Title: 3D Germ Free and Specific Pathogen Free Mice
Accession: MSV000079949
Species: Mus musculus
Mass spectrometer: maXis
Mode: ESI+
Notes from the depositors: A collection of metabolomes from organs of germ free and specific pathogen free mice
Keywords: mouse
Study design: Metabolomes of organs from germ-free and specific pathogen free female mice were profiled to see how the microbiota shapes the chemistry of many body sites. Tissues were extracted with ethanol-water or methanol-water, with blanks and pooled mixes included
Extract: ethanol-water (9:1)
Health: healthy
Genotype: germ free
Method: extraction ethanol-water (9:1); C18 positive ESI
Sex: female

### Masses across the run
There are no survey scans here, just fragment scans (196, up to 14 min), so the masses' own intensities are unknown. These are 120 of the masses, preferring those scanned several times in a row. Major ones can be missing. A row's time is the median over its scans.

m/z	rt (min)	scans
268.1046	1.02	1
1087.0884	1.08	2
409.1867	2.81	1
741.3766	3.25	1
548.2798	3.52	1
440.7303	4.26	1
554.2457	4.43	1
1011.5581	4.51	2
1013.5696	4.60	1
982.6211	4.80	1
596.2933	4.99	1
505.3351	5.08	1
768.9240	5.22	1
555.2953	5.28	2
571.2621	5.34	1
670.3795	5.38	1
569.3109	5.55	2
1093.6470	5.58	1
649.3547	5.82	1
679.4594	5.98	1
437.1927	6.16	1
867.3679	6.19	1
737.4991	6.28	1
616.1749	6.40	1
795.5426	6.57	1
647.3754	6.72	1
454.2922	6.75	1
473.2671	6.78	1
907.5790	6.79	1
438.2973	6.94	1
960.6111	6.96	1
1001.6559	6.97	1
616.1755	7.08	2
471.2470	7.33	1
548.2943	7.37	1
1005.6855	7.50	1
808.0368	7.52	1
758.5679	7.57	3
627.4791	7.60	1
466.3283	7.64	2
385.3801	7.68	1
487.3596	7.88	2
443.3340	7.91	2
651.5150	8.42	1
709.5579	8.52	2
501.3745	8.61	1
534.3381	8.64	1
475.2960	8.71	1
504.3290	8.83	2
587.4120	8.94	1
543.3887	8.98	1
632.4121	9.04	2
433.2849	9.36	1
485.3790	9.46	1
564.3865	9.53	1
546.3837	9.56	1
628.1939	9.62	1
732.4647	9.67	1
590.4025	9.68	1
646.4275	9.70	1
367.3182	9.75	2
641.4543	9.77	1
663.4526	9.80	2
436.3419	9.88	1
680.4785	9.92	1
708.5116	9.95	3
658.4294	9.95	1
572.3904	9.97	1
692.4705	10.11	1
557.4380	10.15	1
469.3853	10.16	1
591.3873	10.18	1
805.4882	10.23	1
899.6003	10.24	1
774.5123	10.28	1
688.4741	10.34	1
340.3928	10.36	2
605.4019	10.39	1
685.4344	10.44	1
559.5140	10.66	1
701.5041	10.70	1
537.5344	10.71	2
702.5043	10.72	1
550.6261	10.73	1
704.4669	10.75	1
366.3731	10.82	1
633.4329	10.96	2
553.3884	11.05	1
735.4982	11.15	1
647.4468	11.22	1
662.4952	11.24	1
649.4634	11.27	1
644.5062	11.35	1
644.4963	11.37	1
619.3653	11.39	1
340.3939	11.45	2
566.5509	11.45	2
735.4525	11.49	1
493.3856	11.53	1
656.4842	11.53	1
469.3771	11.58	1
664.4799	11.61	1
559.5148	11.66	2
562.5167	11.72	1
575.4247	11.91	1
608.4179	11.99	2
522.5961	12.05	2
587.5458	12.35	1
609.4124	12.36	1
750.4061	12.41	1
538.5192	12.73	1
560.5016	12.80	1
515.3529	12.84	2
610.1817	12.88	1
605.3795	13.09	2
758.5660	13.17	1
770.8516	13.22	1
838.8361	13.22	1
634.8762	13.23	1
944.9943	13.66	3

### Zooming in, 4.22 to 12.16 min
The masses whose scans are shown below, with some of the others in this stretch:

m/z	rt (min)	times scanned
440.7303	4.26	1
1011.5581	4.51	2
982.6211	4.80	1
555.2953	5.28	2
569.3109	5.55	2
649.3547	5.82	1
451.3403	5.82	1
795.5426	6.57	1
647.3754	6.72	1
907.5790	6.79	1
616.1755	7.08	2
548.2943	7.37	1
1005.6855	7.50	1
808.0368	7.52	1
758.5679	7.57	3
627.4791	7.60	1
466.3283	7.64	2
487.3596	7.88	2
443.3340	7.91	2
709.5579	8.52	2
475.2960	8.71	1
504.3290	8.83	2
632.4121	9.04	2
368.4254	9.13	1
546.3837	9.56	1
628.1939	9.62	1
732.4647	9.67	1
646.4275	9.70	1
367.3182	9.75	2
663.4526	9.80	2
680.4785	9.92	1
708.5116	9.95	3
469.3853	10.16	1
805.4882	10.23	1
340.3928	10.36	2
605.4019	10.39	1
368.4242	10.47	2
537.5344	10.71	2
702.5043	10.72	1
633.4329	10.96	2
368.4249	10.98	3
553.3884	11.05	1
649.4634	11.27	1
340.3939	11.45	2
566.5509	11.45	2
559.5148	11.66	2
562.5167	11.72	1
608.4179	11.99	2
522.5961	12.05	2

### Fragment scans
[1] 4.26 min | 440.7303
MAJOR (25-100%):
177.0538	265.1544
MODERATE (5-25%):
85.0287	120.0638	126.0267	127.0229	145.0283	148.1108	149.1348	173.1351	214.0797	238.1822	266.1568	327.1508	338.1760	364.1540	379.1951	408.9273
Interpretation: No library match. No formula scored well. Fragments with one fitting formula: 85.0287 C4H5O2+.

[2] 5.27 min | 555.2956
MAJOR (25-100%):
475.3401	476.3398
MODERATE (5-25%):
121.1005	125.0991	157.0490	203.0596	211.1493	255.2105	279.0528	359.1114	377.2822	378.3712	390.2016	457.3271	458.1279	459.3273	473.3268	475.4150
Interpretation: Likely formula C27H48O8S ([M+Na]+, ion C27H48NaO8S+). (p = 0.74). Class: Steroids and steroid derivatives.
Annotated peaks:
475.3401: C27H48NaO5+ loss of SO3
457.3271: C27H46NaO4+ loss of H2O4S
359.1114: C14H24NaO7S+
279.0528: C10H15O7S+
255.2105: C19H27+
157.0490: C7H9O4+
121.1005: C9H13+

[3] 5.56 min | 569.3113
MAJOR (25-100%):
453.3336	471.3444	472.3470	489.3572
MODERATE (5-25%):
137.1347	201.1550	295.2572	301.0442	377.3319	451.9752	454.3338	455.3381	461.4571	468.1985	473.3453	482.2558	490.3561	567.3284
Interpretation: Likely formula C28H50O8S ([M+Na]+, ion C28H50NaO8S+). (p = 0.80). Class: Steroids and steroid derivatives.
Annotated peaks:
489.3572: C28H50NaO5+ loss of SO3
471.3444: C28H48NaO4+ loss of H2O4S

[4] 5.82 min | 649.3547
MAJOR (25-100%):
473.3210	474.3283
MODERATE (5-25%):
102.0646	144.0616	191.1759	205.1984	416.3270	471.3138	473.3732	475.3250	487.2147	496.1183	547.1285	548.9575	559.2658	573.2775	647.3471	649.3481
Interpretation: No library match. No formula scored well. Neutral losses: C6H8O6 to 473.3210.

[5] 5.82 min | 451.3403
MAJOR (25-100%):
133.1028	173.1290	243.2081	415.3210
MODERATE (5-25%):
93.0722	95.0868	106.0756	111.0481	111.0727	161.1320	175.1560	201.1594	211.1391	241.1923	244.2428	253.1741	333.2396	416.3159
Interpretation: Ion formula C27H47O5+; adduct and structure open. Much of the strong signal is not assigned to this ion.

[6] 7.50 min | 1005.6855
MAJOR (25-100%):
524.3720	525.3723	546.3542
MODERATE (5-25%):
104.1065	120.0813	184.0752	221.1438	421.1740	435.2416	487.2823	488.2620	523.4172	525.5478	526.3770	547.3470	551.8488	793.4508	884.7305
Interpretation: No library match. No formula scored well. Fragments with one fitting formula: 120.0813 C8H10N+, 104.1065 C5H14NO+.

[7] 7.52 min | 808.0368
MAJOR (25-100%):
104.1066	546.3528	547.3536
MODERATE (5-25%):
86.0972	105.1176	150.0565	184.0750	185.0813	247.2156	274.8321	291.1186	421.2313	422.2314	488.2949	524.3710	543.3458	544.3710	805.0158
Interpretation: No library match. No formula scored well. Fragments with one fitting formula: 104.1066 C5H14NO+, 86.0972 C5H12N+. Possible markers: 104.1066 (choline).

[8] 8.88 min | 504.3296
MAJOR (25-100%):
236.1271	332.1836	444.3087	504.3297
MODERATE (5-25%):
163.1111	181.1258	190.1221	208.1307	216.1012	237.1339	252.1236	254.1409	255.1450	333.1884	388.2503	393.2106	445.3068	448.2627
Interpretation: Likely formula C27H47NO6 ([M+Na]+, ion C27H47NNaO6+). This scan alone may not settle the call. (p = 0.82).
Annotated peaks:
504.3297: precursor
444.3087: C25H43NNaO4+ loss of C2H4O2
393.2106: C19H32NNaO6+•
332.1836: C17H27NNaO4+
252.1236: C13H18NO4+
237.1339: C10H21O6+
216.1012: C13H14NO2+
208.1307: C10H19NNaO2+
190.1221: C12H16NO+
163.1111: C11H15O+

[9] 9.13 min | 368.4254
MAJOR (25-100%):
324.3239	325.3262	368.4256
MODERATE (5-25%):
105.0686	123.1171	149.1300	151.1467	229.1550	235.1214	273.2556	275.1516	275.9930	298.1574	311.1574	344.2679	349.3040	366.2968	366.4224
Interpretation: Best ion formula, uncertain: C25H54N+. This scan alone may not settle the call. Much of the strong signal is not assigned to this ion.

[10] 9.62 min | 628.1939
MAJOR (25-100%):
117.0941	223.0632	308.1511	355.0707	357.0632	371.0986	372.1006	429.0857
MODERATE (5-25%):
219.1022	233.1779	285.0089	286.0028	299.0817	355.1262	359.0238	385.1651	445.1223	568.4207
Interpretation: Likely siloxane background ion. This scan alone may not settle the call. (p = 0.93)

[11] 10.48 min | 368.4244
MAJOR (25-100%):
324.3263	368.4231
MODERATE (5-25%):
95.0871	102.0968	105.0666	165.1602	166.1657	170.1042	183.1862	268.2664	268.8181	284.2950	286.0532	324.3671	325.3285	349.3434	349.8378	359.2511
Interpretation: Best ion formula, uncertain: C25H54N+.

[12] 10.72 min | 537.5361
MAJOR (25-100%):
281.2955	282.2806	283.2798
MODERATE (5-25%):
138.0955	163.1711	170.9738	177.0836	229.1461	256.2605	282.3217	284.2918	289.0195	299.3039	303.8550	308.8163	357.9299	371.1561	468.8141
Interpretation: Best ion formula, uncertain: C34H69N2O2+. (p = 0.57).
Annotated peaks:
299.3039: C18H39N2O+
282.2806: C18H36NO+
281.2955: C18H37N2+
Possible structures for C34H68N2O2 [M+H]+ (probability):
N-[2-(hexadecanoylamino)ethyl]hexadecanamide, CCCCCCCCCCCCCCCC(=O)NCCNC(=O)CCCCCCCCCCCCCCC 0.38
none of these 0.62

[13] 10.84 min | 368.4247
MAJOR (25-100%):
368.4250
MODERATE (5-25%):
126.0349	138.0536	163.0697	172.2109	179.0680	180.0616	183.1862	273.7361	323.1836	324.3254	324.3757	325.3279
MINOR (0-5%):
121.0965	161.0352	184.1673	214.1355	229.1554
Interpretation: Best ion formula, uncertain: C25H54N+.

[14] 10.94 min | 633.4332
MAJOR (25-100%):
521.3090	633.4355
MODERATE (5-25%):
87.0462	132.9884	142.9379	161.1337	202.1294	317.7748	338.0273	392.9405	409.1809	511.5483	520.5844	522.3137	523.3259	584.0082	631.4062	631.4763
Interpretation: Best ion formula, uncertain: C35H62NaO8+. This scan alone may not settle the call. Much of the strong signal is not assigned to this ion.

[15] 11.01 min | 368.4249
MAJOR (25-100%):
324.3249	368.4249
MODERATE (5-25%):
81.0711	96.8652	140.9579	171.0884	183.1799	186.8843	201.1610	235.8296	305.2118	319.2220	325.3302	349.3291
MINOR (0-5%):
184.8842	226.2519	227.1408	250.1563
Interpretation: Best ion formula, uncertain: C25H54N+. This scan alone may not settle the call.

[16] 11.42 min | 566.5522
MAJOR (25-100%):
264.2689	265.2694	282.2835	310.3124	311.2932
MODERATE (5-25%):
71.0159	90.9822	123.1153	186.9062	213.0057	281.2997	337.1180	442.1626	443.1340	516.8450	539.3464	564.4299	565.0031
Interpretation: Probably Cer 36:1;O2, C36H71NO3, as [M+H]+. Much of the strong signal is not assigned to this ion.

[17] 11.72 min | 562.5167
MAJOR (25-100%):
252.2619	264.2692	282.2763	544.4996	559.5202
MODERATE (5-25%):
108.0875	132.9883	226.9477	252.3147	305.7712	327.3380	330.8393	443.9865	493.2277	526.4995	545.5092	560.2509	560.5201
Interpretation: Best ion formula, uncertain: C36H68NO3+. This scan alone may not settle the call. Much of the strong signal is not assigned to this ion.

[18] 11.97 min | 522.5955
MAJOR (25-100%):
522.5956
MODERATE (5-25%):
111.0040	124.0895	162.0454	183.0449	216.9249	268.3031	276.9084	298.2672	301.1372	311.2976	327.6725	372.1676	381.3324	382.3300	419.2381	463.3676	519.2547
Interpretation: Best ion formula, uncertain: C36H76N+. Much of the strong signal is not assigned to this ion.

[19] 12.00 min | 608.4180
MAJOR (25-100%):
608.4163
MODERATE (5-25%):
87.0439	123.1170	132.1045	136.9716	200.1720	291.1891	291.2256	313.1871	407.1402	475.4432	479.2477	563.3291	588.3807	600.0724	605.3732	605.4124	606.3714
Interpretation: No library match. No formula scored well. Fragments with one fitting formula: 123.1170 C9H15+, 87.0439 C4H7O2+.

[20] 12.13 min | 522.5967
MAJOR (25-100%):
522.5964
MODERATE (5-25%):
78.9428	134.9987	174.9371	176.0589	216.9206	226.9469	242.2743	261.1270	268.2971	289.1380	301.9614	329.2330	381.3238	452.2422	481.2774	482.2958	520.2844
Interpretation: Best ion formula, uncertain: C36H76N+.

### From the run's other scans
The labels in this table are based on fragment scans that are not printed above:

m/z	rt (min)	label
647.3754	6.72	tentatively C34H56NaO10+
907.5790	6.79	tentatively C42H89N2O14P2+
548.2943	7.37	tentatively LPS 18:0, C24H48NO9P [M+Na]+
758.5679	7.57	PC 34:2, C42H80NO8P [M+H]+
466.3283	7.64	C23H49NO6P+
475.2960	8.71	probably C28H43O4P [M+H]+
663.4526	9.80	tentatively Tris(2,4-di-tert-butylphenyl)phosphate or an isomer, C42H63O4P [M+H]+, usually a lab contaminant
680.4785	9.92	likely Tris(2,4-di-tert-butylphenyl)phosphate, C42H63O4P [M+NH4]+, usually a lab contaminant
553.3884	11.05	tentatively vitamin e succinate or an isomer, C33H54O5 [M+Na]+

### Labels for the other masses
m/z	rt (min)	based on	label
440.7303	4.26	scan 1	unknown
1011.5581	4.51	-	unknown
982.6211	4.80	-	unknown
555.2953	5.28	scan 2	probably C27H48O8S [M+Na]+
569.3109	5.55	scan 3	probably C28H50O8S [M+Na]+
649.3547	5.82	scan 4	unknown
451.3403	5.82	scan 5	probably C27H47O5+ (the spectrum may be mixed)
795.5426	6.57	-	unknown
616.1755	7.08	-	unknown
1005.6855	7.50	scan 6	unknown
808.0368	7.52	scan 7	unknown
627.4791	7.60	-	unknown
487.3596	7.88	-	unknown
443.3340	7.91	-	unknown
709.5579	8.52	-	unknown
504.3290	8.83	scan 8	probably C27H47NO6 [M+Na]+
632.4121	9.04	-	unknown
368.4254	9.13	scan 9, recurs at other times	tentatively C25H54N+ (the spectrum may be mixed) (perhaps background, or a peak's tail)
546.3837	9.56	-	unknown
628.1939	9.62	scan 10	probably a siloxane background ion
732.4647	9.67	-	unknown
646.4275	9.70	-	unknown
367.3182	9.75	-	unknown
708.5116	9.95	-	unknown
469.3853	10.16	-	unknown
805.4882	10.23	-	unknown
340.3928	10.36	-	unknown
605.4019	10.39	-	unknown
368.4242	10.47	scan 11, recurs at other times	tentatively C25H54N+ (perhaps background, or a peak's tail)
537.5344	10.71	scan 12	tentatively C34H69N2O2+
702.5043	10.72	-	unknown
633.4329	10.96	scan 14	tentatively C35H62NaO8+ (the spectrum may be mixed)
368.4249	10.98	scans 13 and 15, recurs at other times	tentatively C25H54N+ (perhaps background, or a peak's tail)
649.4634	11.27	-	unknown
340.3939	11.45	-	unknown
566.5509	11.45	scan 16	likely Cer 36:1;O2, C36H71NO3 [M+H]+ (the spectrum may be mixed)
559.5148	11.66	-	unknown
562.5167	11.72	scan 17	tentatively C36H68NO3+ (the spectrum may be mixed)
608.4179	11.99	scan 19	unknown
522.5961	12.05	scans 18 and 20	tentatively C36H76N+ (the spectrum may be mixed)